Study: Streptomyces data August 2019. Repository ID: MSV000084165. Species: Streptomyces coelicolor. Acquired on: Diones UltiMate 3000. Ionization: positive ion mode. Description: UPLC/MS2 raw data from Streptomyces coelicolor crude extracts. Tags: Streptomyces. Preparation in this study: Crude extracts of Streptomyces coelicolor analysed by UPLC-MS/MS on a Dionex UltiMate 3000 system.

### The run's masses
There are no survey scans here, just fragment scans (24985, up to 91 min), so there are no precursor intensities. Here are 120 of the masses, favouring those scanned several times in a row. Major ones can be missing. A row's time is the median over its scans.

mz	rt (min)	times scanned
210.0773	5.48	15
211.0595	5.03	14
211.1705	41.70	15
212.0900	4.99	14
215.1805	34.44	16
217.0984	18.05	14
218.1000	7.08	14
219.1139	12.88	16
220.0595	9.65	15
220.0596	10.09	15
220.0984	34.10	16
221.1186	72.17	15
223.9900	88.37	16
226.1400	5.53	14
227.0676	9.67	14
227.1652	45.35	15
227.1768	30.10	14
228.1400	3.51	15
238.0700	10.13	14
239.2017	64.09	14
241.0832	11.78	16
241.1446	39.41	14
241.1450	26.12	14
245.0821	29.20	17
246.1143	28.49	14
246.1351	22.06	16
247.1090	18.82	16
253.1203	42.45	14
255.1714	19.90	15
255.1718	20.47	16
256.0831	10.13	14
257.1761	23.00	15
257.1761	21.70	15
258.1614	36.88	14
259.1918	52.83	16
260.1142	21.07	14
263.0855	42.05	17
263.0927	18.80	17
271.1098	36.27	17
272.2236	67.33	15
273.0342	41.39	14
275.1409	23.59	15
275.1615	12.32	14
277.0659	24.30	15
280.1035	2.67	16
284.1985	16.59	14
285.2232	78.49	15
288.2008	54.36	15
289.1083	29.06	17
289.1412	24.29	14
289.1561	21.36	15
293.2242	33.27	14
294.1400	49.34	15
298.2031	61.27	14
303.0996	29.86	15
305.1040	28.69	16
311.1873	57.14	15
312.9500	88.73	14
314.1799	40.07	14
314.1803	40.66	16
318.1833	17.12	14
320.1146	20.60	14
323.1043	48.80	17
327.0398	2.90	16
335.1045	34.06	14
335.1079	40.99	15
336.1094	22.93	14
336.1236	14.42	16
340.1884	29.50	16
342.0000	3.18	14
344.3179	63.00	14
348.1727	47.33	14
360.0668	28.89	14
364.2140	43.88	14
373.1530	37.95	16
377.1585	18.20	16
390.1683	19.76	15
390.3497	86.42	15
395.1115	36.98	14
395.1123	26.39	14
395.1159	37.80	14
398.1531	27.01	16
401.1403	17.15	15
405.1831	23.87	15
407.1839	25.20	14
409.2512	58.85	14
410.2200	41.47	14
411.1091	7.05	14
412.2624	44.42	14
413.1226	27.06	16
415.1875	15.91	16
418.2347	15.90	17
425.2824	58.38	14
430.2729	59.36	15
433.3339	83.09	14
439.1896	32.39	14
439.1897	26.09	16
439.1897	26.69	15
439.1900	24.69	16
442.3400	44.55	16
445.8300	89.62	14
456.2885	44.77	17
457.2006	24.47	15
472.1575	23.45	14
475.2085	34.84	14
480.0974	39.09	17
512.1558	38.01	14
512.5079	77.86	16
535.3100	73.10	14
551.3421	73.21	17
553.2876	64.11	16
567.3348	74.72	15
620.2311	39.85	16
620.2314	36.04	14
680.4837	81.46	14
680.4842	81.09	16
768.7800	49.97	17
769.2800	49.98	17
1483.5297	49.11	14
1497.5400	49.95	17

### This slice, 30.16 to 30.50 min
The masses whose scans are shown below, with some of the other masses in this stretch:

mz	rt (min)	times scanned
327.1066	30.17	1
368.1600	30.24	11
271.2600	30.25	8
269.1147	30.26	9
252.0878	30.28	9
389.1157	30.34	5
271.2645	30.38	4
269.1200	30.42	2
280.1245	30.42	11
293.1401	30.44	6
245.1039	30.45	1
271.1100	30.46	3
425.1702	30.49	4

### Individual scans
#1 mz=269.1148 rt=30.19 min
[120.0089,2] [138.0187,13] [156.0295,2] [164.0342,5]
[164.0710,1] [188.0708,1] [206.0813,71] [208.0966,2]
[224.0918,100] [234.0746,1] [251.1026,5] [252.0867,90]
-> Ion C12H17N2O5+, likely [M+H]+ of C12H16N2O5; structure open.
Fragment ions: 138.0187 C6H4NO3+; 164.0342 C8H6NO3+; 206.0813 C11H12NO3+ loss of CH5NO2; 224.0918 C11H14NO4+ loss of CH3NO; 251.1026 C12H15N2O4+ loss of H2O; 252.0867 C12H14NO5+ loss of NH3

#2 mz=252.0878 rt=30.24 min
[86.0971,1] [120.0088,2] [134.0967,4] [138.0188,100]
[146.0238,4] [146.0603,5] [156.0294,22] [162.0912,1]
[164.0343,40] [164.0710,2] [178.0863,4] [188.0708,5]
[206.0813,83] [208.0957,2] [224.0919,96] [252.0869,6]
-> Comes out with scan 1, and the two masses fit one molecule, C12H16N2O5, as [M+H]+ there and [M+H-NH3]+ here. That would make the ion C12H14NO5+.
Fragment ions: 138.0188 C6H4NO3+; 146.0603 C9H8NO+; 156.0294 C6H6NO4+ loss of C6H8O; 164.0343 C8H6NO3+ loss of C4H8O2; 188.0708 C11H10NO2+ loss of CH2O2 + H2O; 206.0813 C11H12NO3+ loss of CH2O2; 224.0919 C11H14NO4+ loss of CO; 252.0869 C12H14NO5+ (precursor)

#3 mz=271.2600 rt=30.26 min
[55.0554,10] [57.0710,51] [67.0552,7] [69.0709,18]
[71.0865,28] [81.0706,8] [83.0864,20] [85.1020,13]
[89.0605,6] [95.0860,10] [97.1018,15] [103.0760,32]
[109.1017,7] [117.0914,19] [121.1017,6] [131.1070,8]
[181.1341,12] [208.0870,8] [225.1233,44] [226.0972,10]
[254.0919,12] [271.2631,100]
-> Small ions: 71.0865 C5H11+, 69.0709 C5H9+, 67.0552 C5H7+, 57.0710 C4H9+.

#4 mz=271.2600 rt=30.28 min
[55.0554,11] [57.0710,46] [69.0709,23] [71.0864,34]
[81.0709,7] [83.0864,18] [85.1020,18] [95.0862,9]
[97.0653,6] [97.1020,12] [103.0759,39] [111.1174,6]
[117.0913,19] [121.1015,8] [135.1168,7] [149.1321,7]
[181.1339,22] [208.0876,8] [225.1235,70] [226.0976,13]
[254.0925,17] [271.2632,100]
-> Small ions: 71.0864 C5H11+, 69.0709 C5H9+, 57.0710 C4H9+.

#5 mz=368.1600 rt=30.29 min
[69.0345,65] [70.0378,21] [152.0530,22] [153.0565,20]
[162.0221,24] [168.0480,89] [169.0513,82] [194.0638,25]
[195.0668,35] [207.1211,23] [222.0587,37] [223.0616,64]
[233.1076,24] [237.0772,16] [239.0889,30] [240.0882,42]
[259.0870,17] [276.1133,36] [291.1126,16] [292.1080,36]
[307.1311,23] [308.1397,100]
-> Ion formula probably C20H22N3O4+. This scan alone may not settle the call.

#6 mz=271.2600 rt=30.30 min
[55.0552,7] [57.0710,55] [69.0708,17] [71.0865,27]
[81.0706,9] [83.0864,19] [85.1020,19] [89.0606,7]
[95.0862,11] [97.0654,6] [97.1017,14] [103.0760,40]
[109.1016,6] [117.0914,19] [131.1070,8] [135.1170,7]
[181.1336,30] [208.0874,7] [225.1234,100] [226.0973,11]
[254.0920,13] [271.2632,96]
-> Small ions: 71.0865 C5H11+, 69.0708 C5H9+, 55.0552 C4H7+.

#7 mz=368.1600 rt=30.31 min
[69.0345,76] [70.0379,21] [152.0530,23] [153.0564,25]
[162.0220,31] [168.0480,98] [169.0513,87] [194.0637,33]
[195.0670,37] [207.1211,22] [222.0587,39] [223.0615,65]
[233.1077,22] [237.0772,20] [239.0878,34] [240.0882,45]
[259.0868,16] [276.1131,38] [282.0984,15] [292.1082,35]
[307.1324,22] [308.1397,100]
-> Ion formula probably C20H22N3O4+. This scan alone may not settle the call.

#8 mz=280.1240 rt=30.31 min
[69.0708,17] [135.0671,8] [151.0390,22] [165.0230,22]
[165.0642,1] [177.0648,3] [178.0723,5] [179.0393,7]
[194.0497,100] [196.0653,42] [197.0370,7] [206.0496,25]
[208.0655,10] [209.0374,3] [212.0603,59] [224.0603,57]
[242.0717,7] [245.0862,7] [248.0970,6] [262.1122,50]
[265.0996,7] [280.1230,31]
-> Ion formula probably C12H18N5OS+.
Structure candidates for C12H17N5OS [M+H]+, most likely first: 0.17 CSc1nc(N(C)CC=C(C)CO)c2[nH]cnc2n1 (in silico); 0.83 other
Fragment ions: 69.0708 C5H9+; 135.0671 C6H7N4+; 165.0230 C6H5N4S+; 178.0723 C7H8N5O+; 179.0393 C7H7N4S+; 194.0497 C7H8N5S+ loss of C5H10O; 196.0653 C7H10N5S+ loss of C5H8O; 206.0496 C8H8N5S+ loss of C4H10O; 208.0655 C8H10N5S+ loss of C4H8O; 212.0603 C7H10N5OS+ loss of C5H8; 224.0603 C8H10N5OS+ loss of C4H8; 245.0862 C12H13N4S+ loss of H2O + NH3; 248.0970 C11H14N5S+ loss of CH4O; 262.1122 C12H16N5S+ loss of H2O; 280.1230 C12H18N5OS+ (precursor)

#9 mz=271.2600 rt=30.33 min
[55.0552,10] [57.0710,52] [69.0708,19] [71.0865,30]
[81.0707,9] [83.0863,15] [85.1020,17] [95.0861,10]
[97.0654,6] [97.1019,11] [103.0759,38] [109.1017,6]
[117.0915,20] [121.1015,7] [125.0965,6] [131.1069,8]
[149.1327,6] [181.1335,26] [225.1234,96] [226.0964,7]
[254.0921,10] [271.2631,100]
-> Small ions: 71.0865 C5H11+, 69.0708 C5H9+, 57.0710 C4H9+, 55.0552 C4H7+.

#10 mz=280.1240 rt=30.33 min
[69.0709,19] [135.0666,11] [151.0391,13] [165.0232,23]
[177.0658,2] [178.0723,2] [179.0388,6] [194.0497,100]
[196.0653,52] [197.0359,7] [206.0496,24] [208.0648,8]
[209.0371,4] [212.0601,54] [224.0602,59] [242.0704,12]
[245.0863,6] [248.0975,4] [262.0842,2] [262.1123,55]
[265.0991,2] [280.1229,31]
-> Ion formula probably C12H18N5OS+.
Structure candidates for C12H17N5OS [M+H]+, most likely first: 0.17 CSc1nc(N(C)CC=C(C)CO)c2[nH]cnc2n1 (in silico); 0.83 other
Fragment ions: 69.0709 C5H9+; 135.0666 C6H7N4+; 165.0232 C6H5N4S+; 179.0388 C7H7N4S+; 194.0497 C7H8N5S+ loss of C5H10O; 196.0653 C7H10N5S+ loss of C5H8O; 206.0496 C8H8N5S+ loss of C4H10O; 208.0648 C8H10N5S+ loss of C4H8O; 212.0601 C7H10N5OS+ loss of C5H8; 224.0602 C8H10N5OS+ loss of C4H8; 245.0863 C12H13N4S+ loss of H2O + NH3; 248.0975 C11H14N5S+ loss of CH4O; 262.1123 C12H16N5S+ loss of H2O; 280.1229 C12H18N5OS+ (precursor)

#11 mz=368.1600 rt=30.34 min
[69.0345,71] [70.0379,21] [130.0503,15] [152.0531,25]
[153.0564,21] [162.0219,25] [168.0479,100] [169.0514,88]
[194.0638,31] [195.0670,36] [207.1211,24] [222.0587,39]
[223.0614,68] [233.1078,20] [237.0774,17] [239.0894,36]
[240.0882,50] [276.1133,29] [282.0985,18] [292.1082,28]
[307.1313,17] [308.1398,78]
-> Ion formula probably C20H22N3O4+. This scan alone may not settle the call.

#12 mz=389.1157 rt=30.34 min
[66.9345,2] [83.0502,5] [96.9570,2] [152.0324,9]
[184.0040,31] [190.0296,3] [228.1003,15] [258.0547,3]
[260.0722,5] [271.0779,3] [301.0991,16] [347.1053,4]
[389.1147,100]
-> Ion C17H22N2NaO5S+, likely [M+Na]+ of C17H22N2O5S; structure open. Class: Carboxylic acids and derivatives.
Fragment ions: 83.0502 C5H7O+; 152.0324 C5H7NNaO3+; 228.1003 C12H15NNaO2+; 260.0722 C12H15NNaO2S+; 301.0991 C14H18N2NaO2S+ loss of C3H4O3; 347.1053 C15H20N2NaO4S+ loss of C2H2O; 389.1147 C17H22N2NaO5S+ (precursor)

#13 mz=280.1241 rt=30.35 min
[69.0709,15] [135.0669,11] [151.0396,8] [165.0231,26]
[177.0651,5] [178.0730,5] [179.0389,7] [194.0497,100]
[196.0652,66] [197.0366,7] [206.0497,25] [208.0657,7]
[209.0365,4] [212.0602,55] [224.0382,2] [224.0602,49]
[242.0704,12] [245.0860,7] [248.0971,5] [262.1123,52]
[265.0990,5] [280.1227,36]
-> Ion formula probably C12H18N5OS+.
Structure candidates for C12H17N5OS [M+H]+, most likely first: 0.17 CSc1nc(N(C)CC=C(C)CO)c2[nH]cnc2n1 (in silico); 0.83 other
Fragment ions: 69.0709 C5H9+; 135.0669 C6H7N4+; 165.0231 C6H5N4S+; 178.0730 C7H8N5O+; 179.0389 C7H7N4S+; 194.0497 C7H8N5S+ loss of C5H10O; 196.0652 C7H10N5S+ loss of C5H8O; 206.0497 C8H8N5S+ loss of C4H10O; 208.0657 C8H10N5S+ loss of C4H8O; 212.0602 C7H10N5OS+ loss of C5H8; 224.0602 C8H10N5OS+ loss of C4H8; 245.0860 C12H13N4S+ loss of H2O + NH3; 248.0971 C11H14N5S+ loss of CH4O; 262.1123 C12H16N5S+ loss of H2O; 280.1227 C12H18N5OS+ (precursor)

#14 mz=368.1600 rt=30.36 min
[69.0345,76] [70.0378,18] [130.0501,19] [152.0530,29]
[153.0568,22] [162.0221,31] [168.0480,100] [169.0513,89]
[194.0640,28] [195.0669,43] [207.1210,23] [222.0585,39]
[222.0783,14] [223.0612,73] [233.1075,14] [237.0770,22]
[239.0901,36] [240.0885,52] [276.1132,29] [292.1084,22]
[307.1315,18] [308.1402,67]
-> Ion formula probably C20H22N3O4+. This scan alone may not settle the call.

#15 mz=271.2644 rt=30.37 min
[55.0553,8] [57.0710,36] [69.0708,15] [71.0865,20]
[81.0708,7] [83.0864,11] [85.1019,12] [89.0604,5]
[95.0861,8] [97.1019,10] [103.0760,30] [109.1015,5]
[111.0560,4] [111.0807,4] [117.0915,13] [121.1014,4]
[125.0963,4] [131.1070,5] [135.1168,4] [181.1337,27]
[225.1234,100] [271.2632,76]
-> Ion C17H35O2+, likely [M+H]+ of C17H34O2; structure open. Class: Fatty Acyls.
Structure candidates for C17H34O2 [M+H]+, most likely first: 0.36 Methyl hexadecanoate, CCCCCCCCCCCCCCCC(=O)OC; 0.64 other
Fragment ions: 55.0553 C4H7+; 57.0710 C4H9+; 69.0708 C5H9+; 71.0865 C5H11+; 81.0708 C6H9+; 83.0864 C6H11+; 85.1019 C6H13+; 95.0861 C7H11+; 97.1019 C7H13+; 103.0760 C5H11O2+; 109.1015 C8H13+; 117.0915 C6H13O2+; 131.1070 C7H15O2+; 135.1168 C10H15+; 271.2632 C17H35O2+ (precursor)

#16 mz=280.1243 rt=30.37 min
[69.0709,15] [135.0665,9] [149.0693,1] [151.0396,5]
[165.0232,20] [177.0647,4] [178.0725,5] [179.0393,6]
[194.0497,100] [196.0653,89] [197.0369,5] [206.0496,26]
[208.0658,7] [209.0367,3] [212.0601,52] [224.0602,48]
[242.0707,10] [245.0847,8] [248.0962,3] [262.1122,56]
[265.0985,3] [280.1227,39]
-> Ion formula probably C12H18N5OS+.
Structure candidates for C12H17N5OS [M+H]+, most likely first: 0.17 CSc1nc(N(C)CC=C(C)CO)c2[nH]cnc2n1 (in silico); 0.83 other
Fragment ions: 69.0709 C5H9+; 135.0665 C6H7N4+; 165.0232 C6H5N4S+; 178.0725 C7H8N5O+; 179.0393 C7H7N4S+; 194.0497 C7H8N5S+ loss of C5H10O; 196.0653 C7H10N5S+ loss of C5H8O; 206.0496 C8H8N5S+ loss of C4H10O; 208.0658 C8H10N5S+ loss of C4H8O; 212.0601 C7H10N5OS+ loss of C5H8; 224.0602 C8H10N5OS+ loss of C4H8; 262.1122 C12H16N5S+ loss of H2O; 280.1227 C12H18N5OS+ (precursor)

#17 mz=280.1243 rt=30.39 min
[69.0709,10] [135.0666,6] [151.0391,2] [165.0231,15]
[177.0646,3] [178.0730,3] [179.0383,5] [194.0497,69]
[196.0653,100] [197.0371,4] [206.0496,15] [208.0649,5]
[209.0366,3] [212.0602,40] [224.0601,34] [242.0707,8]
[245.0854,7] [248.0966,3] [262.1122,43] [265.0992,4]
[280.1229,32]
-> Ion formula probably C12H18N5OS+.
Structure candidates for C12H17N5OS [M+H]+, most likely first: 0.17 CSc1nc(N(C)CC=C(C)CO)c2[nH]cnc2n1 (in silico); 0.83 other
Fragment ions: 69.0709 C5H9+; 135.0666 C6H7N4+; 165.0231 C6H5N4S+; 179.0383 C7H7N4S+; 194.0497 C7H8N5S+ loss of C5H10O; 196.0653 C7H10N5S+ loss of C5H8O; 206.0496 C8H8N5S+ loss of C4H10O; 208.0649 C8H10N5S+ loss of C4H8O; 212.0602 C7H10N5OS+ loss of C5H8; 224.0601 C8H10N5OS+ loss of C4H8; 245.0854 C12H13N4S+ loss of H2O + NH3; 262.1122 C12H16N5S+ loss of H2O; 280.1229 C12H18N5OS+ (precursor)

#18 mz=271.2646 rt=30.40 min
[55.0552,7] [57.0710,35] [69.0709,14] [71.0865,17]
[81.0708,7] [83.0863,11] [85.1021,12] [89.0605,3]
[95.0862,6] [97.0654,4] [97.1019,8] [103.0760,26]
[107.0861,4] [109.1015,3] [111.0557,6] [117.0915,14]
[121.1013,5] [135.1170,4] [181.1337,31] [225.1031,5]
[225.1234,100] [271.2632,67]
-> Ion C17H35O2+, likely [M+H]+ of C17H34O2; structure open.

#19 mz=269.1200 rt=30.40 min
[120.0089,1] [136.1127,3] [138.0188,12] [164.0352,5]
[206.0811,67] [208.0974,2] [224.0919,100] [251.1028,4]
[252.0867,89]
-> Reads as metal adduct ion.

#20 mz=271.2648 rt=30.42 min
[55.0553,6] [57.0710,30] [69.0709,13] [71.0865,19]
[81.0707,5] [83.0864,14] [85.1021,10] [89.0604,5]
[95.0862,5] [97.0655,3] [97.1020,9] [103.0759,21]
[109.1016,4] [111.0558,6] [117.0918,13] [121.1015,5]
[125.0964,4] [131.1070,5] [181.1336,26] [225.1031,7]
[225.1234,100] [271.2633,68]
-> Ion C17H35O2+, likely [M+H]+ of C17H34O2; structure open.

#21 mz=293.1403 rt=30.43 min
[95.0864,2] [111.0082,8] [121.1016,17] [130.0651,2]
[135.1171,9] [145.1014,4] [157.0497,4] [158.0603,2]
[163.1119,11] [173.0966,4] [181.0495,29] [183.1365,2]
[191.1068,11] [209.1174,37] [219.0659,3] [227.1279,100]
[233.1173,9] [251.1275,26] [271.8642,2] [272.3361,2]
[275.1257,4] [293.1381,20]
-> Ion C16H21O5+, likely [M+H]+ of C16H20O5; structure open.
Fragment ions: 111.0082 C5H3O3+; 121.1016 C9H13+; 135.1171 C10H15+; 145.1014 C11H13+; 157.0497 C7H9O4+; 163.1119 C11H15O+; 173.0966 C12H13O+; 181.0495 C9H9O4+; 191.1068 C12H15O2+; 209.1174 C12H17O3+ loss of C4H4O2; 227.1279 C12H19O4+ loss of C4H2O; 233.1173 C14H17O3+ loss of C2H4O2; 251.1275 C14H19O4+ loss of C2H2O; 293.1381 C16H21O5+ (precursor)

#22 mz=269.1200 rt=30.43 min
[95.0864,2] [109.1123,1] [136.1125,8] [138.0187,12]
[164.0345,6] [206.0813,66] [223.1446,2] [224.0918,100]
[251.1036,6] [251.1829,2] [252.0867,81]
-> Reads as metal adduct ion.

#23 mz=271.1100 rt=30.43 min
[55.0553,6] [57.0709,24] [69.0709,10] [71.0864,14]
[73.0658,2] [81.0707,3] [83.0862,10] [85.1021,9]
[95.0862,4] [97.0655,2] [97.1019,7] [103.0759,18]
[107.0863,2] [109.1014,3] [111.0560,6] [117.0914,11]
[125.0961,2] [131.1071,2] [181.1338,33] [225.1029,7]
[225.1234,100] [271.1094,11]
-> Small ions: 111.0560 C5H7N2O+, 103.0759 C5H11O2+, 97.1019 C7H13+, 85.1021 C6H13+, 83.0862 C6H11+, 71.0864 C5H11+, 69.0709 C5H9+, 57.0709 C4H9+.

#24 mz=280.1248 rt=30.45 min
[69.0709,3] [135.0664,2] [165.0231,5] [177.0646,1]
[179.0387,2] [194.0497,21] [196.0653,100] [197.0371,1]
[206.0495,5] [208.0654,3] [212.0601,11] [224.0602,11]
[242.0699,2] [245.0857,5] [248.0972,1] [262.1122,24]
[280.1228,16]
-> Ion formula probably C12H18N5OS+.
Structure candidates for C12H17N5OS [M+H]+, most likely first: 0.17 CSc1nc(N(C)CC=C(C)CO)c2[nH]cnc2n1 (in silico); 0.83 other
Fragment ions: 165.0231 C6H5N4S+; 194.0497 C7H8N5S+ loss of C5H10O; 196.0653 C7H10N5S+ loss of C5H8O; 206.0495 C8H8N5S+ loss of C4H10O; 212.0601 C7H10N5OS+ loss of C5H8; 224.0602 C8H10N5OS+ loss of C4H8; 245.0857 C12H13N4S+ loss of H2O + NH3; 262.1122 C12H16N5S+ loss of H2O; 280.1228 C12H18N5OS+ (precursor)

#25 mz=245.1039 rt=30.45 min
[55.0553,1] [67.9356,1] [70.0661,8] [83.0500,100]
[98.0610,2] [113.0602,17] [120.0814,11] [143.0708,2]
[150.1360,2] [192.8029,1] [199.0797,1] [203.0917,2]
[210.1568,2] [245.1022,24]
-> Candidate ion formulas, none certain: C11H17O6+ 0.70; C12H13N4O2+ 0.13. Top candidate: [M+H]+ of C11H16O6. If C11H17O6+: assigned ions: 113.0602 C6H9O2+, 83.0500 C5H7O+. Neutral losses: C5H8O4 to 113.0602, C6H10O5 to 83.0500.

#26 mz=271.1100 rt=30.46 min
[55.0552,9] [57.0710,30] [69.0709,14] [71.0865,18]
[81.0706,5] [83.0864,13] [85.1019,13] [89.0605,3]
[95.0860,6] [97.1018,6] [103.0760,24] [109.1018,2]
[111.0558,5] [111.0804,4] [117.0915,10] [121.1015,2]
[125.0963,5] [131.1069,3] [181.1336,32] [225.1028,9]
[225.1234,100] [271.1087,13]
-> Small ions: 117.0915 C6H13O2+, 103.0760 C5H11O2+, 97.1018 C7H13+, 95.0860 C7H11+, 85.1019 C6H13+, 83.0864 C6H11+, 81.0706 C6H9+, 71.0865 C5H11+, 69.0709 C5H9+, 57.0710 C4H9+, 55.0552 C4H7+.

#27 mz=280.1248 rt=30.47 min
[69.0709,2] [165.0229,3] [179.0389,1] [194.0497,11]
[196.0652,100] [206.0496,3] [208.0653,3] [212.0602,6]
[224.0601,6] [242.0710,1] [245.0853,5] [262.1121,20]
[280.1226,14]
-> Ion formula probably C12H18N5OS+.
Structure candidates for C12H17N5OS [M+H]+, most likely first: 0.17 CSc1nc(N(C)CC=C(C)CO)c2[nH]cnc2n1 (in silico); 0.83 other
Fragment ions: 194.0497 C7H8N5S+ loss of C5H10O; 196.0652 C7H10N5S+ loss of C5H8O; 212.0602 C7H10N5OS+ loss of C5H8; 224.0601 C8H10N5OS+ loss of C4H8; 245.0853 C12H13N4S+ loss of H2O + NH3; 262.1121 C12H16N5S+ loss of H2O; 280.1226 C12H18N5OS+ (precursor)

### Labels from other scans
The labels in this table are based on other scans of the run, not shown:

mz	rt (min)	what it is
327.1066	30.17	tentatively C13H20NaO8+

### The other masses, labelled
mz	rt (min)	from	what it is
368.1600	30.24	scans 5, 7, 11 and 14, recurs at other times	tentatively C20H22N3O4+ (perhaps background, or a peak's tail)
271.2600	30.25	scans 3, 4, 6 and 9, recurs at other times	no label (perhaps background, or a peak's tail)
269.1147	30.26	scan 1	probably C12H16N2O5 [M+H]+
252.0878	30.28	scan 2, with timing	probably [M+H-NH3]+ of the molecule that gives 269.1147 (C12H16N2O5)
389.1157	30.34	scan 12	probably C17H22N2O5S [M+Na]+
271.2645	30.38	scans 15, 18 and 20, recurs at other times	probably C17H34O2 [M+H]+ (perhaps background, or a peak's tail)
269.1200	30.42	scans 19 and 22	probably a metal adduct ion
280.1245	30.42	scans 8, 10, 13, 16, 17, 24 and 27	tentatively C12H18N5OS+
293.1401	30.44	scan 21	probably C16H20O5 [M+H]+
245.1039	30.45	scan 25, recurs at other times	no label (perhaps background, or a peak's tail)
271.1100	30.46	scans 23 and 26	no label
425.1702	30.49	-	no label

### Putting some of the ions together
- At 30.26 min, 2 masses probably come from one molecule, C12H16N2O5: 269.1147 [M+H]+ and 252.0878 [M+H-NH3]+.